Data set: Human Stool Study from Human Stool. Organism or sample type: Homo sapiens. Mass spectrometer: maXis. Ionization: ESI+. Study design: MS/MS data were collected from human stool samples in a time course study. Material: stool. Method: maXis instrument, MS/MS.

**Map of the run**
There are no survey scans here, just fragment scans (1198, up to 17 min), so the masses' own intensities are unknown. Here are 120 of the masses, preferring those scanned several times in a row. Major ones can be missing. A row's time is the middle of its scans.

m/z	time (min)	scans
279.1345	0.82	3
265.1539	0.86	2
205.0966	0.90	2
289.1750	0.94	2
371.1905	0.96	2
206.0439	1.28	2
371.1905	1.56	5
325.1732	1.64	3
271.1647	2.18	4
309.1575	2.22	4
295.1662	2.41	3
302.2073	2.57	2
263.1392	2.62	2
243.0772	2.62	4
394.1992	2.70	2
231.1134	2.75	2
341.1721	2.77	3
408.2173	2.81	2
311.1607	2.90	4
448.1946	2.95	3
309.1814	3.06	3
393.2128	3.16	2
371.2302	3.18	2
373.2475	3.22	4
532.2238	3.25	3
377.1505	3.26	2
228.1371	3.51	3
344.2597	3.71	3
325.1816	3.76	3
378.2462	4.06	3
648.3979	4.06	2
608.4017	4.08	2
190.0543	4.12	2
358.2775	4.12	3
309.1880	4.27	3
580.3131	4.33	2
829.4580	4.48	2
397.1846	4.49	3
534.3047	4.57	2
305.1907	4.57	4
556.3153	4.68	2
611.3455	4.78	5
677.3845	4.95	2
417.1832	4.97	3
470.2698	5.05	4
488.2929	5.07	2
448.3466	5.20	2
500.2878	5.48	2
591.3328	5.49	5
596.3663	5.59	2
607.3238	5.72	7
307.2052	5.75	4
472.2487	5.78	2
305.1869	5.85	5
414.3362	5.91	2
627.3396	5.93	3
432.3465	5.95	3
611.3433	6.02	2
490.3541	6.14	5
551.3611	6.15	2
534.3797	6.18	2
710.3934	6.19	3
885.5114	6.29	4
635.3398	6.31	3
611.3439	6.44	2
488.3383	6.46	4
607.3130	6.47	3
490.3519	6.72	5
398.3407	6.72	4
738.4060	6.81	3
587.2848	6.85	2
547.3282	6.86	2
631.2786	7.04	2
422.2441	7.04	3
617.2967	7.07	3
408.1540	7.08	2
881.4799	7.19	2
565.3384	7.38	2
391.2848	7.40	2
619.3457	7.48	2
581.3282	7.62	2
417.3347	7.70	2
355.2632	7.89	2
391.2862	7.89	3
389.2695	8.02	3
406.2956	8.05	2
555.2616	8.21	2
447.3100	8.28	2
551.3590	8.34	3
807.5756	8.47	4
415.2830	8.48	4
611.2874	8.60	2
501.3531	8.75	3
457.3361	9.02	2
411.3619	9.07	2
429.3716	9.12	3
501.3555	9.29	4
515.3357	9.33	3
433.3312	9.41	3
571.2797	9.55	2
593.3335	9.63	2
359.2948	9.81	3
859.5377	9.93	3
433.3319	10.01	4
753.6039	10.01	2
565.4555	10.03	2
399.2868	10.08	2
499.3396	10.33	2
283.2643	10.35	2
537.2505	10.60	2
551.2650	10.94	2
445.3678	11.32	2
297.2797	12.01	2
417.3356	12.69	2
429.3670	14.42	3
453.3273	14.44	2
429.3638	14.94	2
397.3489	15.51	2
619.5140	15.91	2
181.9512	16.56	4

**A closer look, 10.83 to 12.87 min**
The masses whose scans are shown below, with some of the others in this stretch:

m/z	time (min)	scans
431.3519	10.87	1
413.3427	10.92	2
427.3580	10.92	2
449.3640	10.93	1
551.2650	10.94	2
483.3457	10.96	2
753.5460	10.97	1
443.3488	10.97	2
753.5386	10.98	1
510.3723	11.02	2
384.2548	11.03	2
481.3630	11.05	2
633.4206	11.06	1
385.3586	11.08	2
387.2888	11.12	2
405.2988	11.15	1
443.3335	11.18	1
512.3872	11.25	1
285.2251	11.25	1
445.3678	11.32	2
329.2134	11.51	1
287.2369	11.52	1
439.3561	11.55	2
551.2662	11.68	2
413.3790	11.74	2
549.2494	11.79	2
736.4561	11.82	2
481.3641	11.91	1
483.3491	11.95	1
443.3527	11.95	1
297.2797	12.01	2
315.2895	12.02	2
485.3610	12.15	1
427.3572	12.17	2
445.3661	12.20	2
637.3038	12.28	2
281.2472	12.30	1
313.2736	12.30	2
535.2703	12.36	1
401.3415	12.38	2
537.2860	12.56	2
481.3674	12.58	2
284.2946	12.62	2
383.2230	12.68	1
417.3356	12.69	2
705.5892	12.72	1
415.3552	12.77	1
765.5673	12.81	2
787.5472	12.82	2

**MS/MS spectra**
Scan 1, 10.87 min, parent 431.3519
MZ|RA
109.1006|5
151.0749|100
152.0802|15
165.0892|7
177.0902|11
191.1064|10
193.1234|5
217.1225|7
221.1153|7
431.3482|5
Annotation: C28H47O3+; most likely C28H46O3 as [M+H]+. No structure assigned. Class: Prenol lipids.
Candidates for C28H46O3 [M+H]+, with the chance of each:
  Cc1c(O)cc2c(c1C)OC(C)(C(=O)CCC(C)CCCC(C)CCCC(C)C)CC2 (in silico): 8%
  Cc1c(O)cc2c(c1C)OC(C)(CCCC(C)CCCC(C)CCCC(C)C)CC2=O: 4%
  other: 88%
Peak formulas, by exact mass:
  431.3482 C28H47O3+ precursor
  221.1153 C13H17O3+
  217.1225 C14H17O2+
  193.1234 C12H17O2+
  191.1064 C12H15O2+
  177.0902 C11H13O2+
  151.0749 C9H11O2+
  109.1006 C8H13+

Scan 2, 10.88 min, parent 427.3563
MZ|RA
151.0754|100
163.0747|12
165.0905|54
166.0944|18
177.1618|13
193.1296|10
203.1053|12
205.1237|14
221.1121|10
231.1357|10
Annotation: Best ion formula, uncertain: C29H47O2+.
Candidates for C29H46O2 [M+H]+, with the chance of each:
  CCCCCC=CCC=CCCCCCCCC1(C)CCc2cc(O)c(C)c(C)c2O1: 39%
  other: 61%
Peak formulas, by exact mass:
  203.1053 C13H15O2+
  165.0905 C10H13O2+
  163.0747 C10H11O2+
  151.0754 C9H11O2+

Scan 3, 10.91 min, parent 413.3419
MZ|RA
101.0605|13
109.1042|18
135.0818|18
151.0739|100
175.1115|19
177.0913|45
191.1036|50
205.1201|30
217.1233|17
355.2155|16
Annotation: Appears at about the same time as scan 1, and together they fit one molecule, C28H46O3, as [M+H]+ there and [M+H-H2O]+ here. That would make the ion C28H45O2+.

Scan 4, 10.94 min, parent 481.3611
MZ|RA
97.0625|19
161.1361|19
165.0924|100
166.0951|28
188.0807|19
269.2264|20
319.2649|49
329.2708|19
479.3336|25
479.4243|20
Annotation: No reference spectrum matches. No formula scored well.

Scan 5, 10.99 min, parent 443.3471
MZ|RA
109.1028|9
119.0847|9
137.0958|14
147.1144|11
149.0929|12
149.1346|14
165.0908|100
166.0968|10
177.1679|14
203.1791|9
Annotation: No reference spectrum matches. Formula candidates: C24H47N2O5+ 0.21.

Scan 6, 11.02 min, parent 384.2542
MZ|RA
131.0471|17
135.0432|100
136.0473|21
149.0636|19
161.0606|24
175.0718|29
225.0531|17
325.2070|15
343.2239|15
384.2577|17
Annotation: Tentatively guineensine, CC(C)CNC(=O)C=CC=CCCCCCCC=Cc1ccc2c(c1)OCO2 or a related isomer (C24H33NO3, [M+H]+). Much of the strong signal is not assigned to this ion.

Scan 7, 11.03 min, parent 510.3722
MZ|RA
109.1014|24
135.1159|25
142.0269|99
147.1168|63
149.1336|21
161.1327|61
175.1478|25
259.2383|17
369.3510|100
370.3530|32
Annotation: Level 3: C29H52NO4P | [M+H]+ | CC(C)CCCC(C)C1CCC2C3CC=C4CC(OP(=O)(O)OCCN)CCC4(C)C3CCC12C or isomer.
Peak formulas, by exact mass:
  369.3510 C27H45+
  175.1478 C13H19+
  161.1327 C12H17+
  147.1168 C11H15+
  142.0269 C2H9NO4P+
  135.1159 C10H15+
  109.1014 C8H13+

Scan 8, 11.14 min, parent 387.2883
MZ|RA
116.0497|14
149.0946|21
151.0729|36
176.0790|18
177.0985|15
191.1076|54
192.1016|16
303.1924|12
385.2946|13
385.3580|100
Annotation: Best ion formula, uncertain: C25H39O3+. Another ion of the same compound would help confirm this. Much of the strong signal is not assigned to this ion.

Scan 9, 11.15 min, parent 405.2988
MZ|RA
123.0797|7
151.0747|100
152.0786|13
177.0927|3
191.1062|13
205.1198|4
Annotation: Likely 11'-Carboxy-gamma-chromanol, Cc1c(O)cc2c(c1C)OC(C)(CCCC(C)CCCC(C)CCC(=O)O)CC2 or a close isomer (C25H40O4, [M+H]+).
Peak formulas, by exact mass:
  191.1062 C12H15O2+
  151.0747 C9H11O2+
  123.0797 C8H11O+

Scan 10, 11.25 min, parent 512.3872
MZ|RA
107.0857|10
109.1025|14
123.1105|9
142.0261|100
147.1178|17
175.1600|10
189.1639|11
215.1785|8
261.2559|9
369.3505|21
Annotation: Best ion formula, uncertain: C29H55NO4P+.
Peak formulas, by exact mass:
  369.3505 C27H45+
  261.2559 C19H33+
  215.1785 C16H23+
  189.1639 C14H21+
  147.1178 C11H15+
  107.0857 C8H11+

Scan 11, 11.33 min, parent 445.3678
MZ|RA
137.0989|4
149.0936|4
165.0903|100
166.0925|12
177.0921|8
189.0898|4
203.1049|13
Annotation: The ion is C29H49O3+.
Candidates for C29H48O3 [M+H]+, with the chance of each:
  Cc1c(C)c2c(c(C)c1O)CC(=O)C(C)(CCCC(C)CCCC(C)CCCC(C)C)O2: 7%
  Cc1c(C)c2c(c(C)c1O)CCC(C)(CCCC(C)CCCC(C)CCCC(C)C=O)O2 (in silico): 5%
  other: 88%
Peak formulas, by exact mass:
  203.1049 C13H15O2+
  177.0921 C11H13O2+
  165.0903 C10H13O2+

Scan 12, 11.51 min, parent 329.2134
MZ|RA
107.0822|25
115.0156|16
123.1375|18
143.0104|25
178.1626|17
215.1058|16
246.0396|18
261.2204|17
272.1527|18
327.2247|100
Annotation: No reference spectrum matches. No formula scored well.

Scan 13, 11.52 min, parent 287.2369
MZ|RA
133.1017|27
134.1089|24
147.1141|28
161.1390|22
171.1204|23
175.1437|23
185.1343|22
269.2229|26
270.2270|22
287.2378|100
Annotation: The ion is C20H31O+. Much of the strong signal is not assigned to this ion.

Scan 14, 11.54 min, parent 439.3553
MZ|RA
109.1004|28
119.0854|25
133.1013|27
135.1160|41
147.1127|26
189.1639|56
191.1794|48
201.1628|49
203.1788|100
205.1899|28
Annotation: The ion is C30H47O2+. Class: Prenol lipids.
Peak formulas, by exact mass:
  203.1788 C15H23+
  201.1628 C15H21+
  191.1794 C14H23+
  189.1639 C14H21+
  135.1160 C10H15+
  133.1013 C10H13+
  119.0854 C9H11+
  109.1004 C8H13+

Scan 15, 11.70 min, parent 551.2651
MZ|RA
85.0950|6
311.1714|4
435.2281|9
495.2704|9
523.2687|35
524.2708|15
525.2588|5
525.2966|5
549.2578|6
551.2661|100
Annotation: Best ion formula, uncertain: C33H35N4O4+.
Peak formulas, by exact mass:
  551.2661 C33H35N4O4+ precursor
  525.2588 C32H35N3O4+•
  523.2687 C32H35N4O3+ (loss of CO)
  311.1714 C14H23N4O4+

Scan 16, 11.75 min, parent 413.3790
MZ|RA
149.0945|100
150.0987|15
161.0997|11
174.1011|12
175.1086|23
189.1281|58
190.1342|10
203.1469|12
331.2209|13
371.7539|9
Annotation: Best ion formula, uncertain: C29H49O+. Much of the strong signal is not assigned to this ion.

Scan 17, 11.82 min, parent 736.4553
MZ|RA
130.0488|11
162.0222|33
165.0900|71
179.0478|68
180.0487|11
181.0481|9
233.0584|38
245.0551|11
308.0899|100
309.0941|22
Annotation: C39H66N3O8S+; most likely C39H65N3O8S as [M+H]+. No structure assigned.
Peak formulas, by exact mass:
  245.0551 C12H9N2O4+
  165.0900 C10H13O2+
  162.0222 C5H8NO3S+
  130.0488 C5H8NO3+

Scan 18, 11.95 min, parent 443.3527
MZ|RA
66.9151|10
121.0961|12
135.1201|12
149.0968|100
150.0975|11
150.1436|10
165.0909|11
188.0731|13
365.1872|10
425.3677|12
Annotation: The ion is C29H47O3+.
Candidates for C29H46O3 [M+H]+, with the chance of each:
  7-Oxocholesteryl acetate, CC(=O)OC1CCC2(C)C(=CC(=O)C3C2CCC2(C)C(C(C)CCCC(C)C)CCC32)C1: 46%
  other: 54%
Peak formulas, by exact mass:
  165.0909 C10H13O2+
  149.0968 C10H13O+

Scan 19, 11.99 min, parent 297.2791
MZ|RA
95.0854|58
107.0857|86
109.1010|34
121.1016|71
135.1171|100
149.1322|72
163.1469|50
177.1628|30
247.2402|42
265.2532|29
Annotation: Tentatively the lipid FA 18:1 methyl ester (C19H36O2, [M+H]+).
Peak formulas, by exact mass:
  265.2532 C18H33O+ (loss of CH4O)
  247.2402 C18H31+
  163.1469 C12H19+
  149.1322 C11H17+
  135.1171 C10H15+
  121.1016 C9H13+
  109.1010 C8H13+
  107.0857 C8H11+
  95.0854 C7H11+

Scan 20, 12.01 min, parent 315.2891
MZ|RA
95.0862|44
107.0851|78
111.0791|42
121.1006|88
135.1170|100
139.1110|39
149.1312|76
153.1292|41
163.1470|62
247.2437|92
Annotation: C19H39O3+; most likely C19H38O3 as [M+H]+. No structure assigned. Class: Fatty Acyls.
Peak formulas, by exact mass:
  163.1470 C12H19+
  149.1312 C11H17+
  139.1110 C9H15O+
  135.1170 C10H15+
  121.1006 C9H13+
  111.0791 C7H11O+
  107.0851 C8H11+
  95.0862 C7H11+

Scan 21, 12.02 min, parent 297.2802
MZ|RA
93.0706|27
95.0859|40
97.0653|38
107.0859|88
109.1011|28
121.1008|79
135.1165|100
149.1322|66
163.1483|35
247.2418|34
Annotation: Comes out with scan 20, and together they fit one molecule, C19H38O3, as [M+H]+ there and [M+H-H2O]+ here. Going by this scan only: Tentatively the lipid FA 18:1 methyl ester (C19H36O2, [M+H]+).
Peak formulas, by exact mass:
  247.2418 C18H31+
  163.1483 C12H19+
  149.1322 C11H17+
  135.1165 C10H15+
  121.1008 C9H13+
  109.1011 C8H13+
  107.0859 C8H11+
  97.0653 C6H9O+
  95.0859 C7H11+
  93.0706 C7H9+

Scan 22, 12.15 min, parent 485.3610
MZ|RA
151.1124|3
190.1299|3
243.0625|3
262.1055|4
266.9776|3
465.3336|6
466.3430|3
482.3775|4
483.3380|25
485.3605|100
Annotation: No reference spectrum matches. No formula scored well. Low-mass fragments fit 151.1124 C10H15O+.

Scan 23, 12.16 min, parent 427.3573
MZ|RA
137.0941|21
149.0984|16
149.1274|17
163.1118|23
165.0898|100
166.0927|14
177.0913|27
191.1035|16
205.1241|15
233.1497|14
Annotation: The ion is C29H47O2+.

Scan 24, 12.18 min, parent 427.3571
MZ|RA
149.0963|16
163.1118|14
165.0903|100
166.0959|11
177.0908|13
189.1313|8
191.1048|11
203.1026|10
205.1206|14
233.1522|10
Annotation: The ion is C29H47O2+.
Candidates for C29H46O2 [M+H]+, with the chance of each:
  CC(C)=CCCC(C)=CCCC(C)CCCC1(C)CCc2c(C)c(O)c(C)c(C)c2O1: 29%
  other: 71%
Peak formulas, by exact mass:
  233.1522 C15H21O2+
  205.1206 C13H17O2+
  177.0908 C11H13O2+
  165.0903 C10H13O2+
  163.1118 C11H15O+
  149.0963 C10H13O+

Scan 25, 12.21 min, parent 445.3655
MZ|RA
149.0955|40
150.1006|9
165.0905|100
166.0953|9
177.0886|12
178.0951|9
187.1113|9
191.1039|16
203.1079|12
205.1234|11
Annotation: Best ion formula, uncertain: C29H49O3+.
Peak formulas, by exact mass:
  205.1234 C13H17O2+
  203.1079 C13H15O2+
  187.1113 C13H15O+
  165.0905 C10H13O2+
  149.0955 C10H13O+

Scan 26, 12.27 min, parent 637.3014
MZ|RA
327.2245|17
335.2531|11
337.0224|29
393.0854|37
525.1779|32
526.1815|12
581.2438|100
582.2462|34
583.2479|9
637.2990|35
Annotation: Best ion formula, uncertain: C33H51O8P2+.
Candidates for C33H50O8P2 [M+H]+, with the chance of each:
  CC(C)(C)c1ccc(OP2(=O)OCC3(CO2)COP(=O)(Oc2ccc(C(C)(C)C)cc2C(C)(C)C)OC3)c(C(C)(C)C)c1: 47%
  other: 53%
Peak formulas, by exact mass:
  637.2990 C33H51O8P2+ precursor
  581.2438 C29H43O8P2+ (loss of C4H8)
  525.1779 C25H35O8P2+
  393.0854 C15H23O8P2+
  337.0224 C11H15O8P2+

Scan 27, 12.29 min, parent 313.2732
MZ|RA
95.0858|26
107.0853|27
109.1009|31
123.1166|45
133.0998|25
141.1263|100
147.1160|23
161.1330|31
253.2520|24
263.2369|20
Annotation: C19H37O3+; most likely C19H36O3 as [M+H]+. No structure assigned.
Peak formulas, by exact mass:
  263.2369 C18H31O+
  253.2520 C17H33O+ (loss of C2H4O2)
  161.1330 C12H17+
  147.1160 C11H15+
  141.1263 C9H17O+
  133.0998 C10H13+
  123.1166 C9H15+
  109.1009 C8H13+
  107.0853 C8H11+
  95.0858 C7H11+

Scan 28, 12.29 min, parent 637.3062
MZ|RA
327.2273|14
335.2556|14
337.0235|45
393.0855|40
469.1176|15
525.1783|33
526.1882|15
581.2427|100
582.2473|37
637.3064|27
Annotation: Best ion formula, uncertain: C33H51O8P2+.
Candidates for C33H50O8P2 [M+H]+, with the chance of each:
  CC(C)(C)c1ccc(OP2(=O)OCC3(CO2)COP(=O)(Oc2ccc(C(C)(C)C)cc2C(C)(C)C)OC3)c(C(C)(C)C)c1: 47%
  other: 53%
Peak formulas, by exact mass:
  637.3064 C33H51O8P2+ precursor
  581.2427 C29H43O8P2+ (loss of C4H8)
  526.1882 C25H36O8P2+•
  525.1783 C25H35O8P2+
  469.1176 C21H27O8P2+
  393.0855 C15H23O8P2+
  335.2556 C21H35O3+
  327.2273 C15H36O5P+

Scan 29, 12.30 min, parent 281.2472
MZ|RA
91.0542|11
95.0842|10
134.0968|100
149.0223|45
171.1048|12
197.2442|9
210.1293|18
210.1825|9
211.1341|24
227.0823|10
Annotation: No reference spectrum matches. No formula scored well.

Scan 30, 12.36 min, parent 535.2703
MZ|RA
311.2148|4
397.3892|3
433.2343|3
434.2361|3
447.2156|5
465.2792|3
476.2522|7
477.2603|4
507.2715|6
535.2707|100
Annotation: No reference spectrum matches. No formula scored well. Mass differences fit CO to 507.2715.

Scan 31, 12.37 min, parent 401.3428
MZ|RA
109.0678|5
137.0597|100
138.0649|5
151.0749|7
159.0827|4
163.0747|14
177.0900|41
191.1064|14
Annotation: The ion is C27H45O2+. A better scan would help confirm this.
Peak formulas, by exact mass:
  191.1064 C12H15O2+
  177.0900 C11H13O2+
  163.0747 C10H11O2+
  151.0749 C9H11O2+
  137.0597 C8H9O2+

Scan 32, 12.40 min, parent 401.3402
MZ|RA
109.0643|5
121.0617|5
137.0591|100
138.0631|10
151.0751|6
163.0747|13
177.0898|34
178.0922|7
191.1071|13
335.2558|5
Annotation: The ion is C27H45O2+. Class: Prenol lipids.
Peak formulas, by exact mass:
  191.1071 C12H15O2+
  177.0898 C11H13O2+
  163.0747 C10H11O2+
  151.0751 C9H11O2+
  137.0591 C8H9O2+
  109.0643 C7H9O+

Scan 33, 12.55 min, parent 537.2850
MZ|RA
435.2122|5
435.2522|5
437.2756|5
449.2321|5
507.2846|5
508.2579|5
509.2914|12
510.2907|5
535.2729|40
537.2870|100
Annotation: Best ion formula, uncertain: C33H37N4O3+.

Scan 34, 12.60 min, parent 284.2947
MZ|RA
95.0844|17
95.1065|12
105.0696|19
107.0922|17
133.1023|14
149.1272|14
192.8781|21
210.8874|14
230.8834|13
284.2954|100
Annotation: Best ion formula, uncertain: C18H38NO+. Much of the strong signal is not assigned to this ion.

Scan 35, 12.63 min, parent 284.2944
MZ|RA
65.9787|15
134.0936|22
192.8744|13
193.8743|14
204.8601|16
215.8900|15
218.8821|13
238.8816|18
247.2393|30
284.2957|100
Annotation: Best ion formula, uncertain: C18H38NO+. Much of the strong signal is not assigned to this ion.

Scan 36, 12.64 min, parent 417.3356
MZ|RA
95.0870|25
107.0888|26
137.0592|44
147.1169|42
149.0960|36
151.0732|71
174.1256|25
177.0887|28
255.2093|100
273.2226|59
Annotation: The ion is C27H45O3+.

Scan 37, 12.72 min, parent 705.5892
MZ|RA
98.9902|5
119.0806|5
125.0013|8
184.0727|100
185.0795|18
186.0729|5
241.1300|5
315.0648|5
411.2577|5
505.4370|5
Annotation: Fragments are those of a sphingomyelin. Mass fits SM 34:0;O2, C39H81N2O6P, as [M+H]+. Sum composition; the individual chains are not resolved.
Peak formulas, by exact mass:
  505.4370 C29H62O4P+
  241.1300 C8H22N2O4P+
  184.0727 C5H15NO4P+
  119.0806 C4H11N2O2+

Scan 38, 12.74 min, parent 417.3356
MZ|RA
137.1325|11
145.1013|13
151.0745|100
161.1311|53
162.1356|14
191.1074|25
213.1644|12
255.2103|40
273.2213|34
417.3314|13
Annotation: The ion is C27H45O3+.
Candidates for C27H44O3 [M+H]+, with the chance of each:
  Tigogenin, CC1CCC2(OC1)OC1CC3C4CCC5CC(O)CCC5(C)C4CCC3(C)C1C2C: 13%
  CC1CCC2(OC1)OC1CC3C4CCC5CCC(O)CC5(C)C4CCC3(C)C1C2C: 6%
  CC1=C(CCC(C)CO)OC2CC3C4CCC5CC(O)CCC5(C)C4CCC3(C)C12: 5%
  CC1CCC2(OC1)OC1CC3C4CCC5CCCCC5(C)C4CC(O)C3(C)C1C2C: 5%
  other: 71%
Peak formulas, by exact mass:
  417.3314 C27H45O3+ precursor
  273.2213 C19H29O+
  255.2103 C19H27+
  213.1644 C16H21+
  191.1074 C12H15O2+
  161.1311 C12H17+
  151.0745 C9H11O2+
  145.1013 C11H13+
  137.1325 C10H17+

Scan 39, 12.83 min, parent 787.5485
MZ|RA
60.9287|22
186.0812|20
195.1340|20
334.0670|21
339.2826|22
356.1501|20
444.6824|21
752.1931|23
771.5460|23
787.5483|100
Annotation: Best ion formula, uncertain: C48H76NaO7+. Another ion of the same compound would help confirm this. Much of the strong signal is not assigned to this ion.

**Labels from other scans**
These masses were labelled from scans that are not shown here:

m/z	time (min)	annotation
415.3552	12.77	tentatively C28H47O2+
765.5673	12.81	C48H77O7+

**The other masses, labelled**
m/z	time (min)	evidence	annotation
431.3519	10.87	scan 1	probably C28H46O3 [M+H]+
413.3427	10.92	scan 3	probably C28H44O2 [M+H]+
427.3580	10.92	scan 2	tentatively C29H47O2+
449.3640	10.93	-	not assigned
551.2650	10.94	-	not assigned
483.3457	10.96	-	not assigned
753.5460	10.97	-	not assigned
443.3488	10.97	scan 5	not assigned
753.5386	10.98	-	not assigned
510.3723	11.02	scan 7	tentatively CC(C)CCCC(C)C1CCC2C3CC=C4CC(OP(=O)(O)OCCN)CCC4(C)C3CCC12C or an isomer, C29H52NO4P [M+H]+
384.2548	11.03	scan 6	tentatively guineensine or an isomer, C24H33NO3 [M+H]+ (the spectrum may be mixed)
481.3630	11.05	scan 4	not assigned
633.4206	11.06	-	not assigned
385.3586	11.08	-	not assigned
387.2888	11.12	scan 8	tentatively C25H39O3+ (the spectrum may be mixed)
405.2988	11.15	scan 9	likely 11'-Carboxy-gamma-chromanol or an isomer, C25H40O4 [M+H]+
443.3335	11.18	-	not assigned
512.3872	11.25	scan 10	tentatively C29H55NO4P+
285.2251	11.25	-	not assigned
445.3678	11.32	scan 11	C29H49O3+
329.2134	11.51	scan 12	not assigned
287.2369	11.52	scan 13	probably C20H31O+ (the spectrum may be mixed)
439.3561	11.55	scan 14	C30H47O2+
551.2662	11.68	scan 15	tentatively C33H35N4O4+
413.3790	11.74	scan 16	tentatively C29H49O+ (the spectrum may be mixed)
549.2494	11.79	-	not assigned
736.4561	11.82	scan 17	probably C39H65N3O8S [M+H]+
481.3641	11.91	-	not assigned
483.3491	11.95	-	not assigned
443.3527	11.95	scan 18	C29H47O3+
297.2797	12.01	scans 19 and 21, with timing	tentatively FA 18:1 methyl ester, C19H36O2 [M+H]+, though it may just be [M+H-H2O]+ of the molecule that gives 315.2895 (C19H38O3)
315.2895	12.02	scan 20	probably C19H38O3 [M+H]+
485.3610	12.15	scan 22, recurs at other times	not assigned (perhaps background, or a peak's tail)
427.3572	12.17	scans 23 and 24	probably C29H47O2+
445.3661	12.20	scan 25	tentatively C29H49O3+
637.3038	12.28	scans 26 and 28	tentatively C33H51O8P2+
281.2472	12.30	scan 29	not assigned
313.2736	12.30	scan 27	probably C19H36O3 [M+H]+
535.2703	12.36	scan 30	not assigned
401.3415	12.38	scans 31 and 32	probably C27H45O2+
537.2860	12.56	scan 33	tentatively C33H37N4O3+
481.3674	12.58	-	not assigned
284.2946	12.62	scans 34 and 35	tentatively C18H38NO+ (the spectrum may be mixed)
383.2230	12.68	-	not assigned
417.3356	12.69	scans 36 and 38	probably C27H45O3+
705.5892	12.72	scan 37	SM 34:0;O2, C39H81N2O6P [M+H]+
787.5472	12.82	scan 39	tentatively C48H76NaO7+ (the spectrum may be mixed)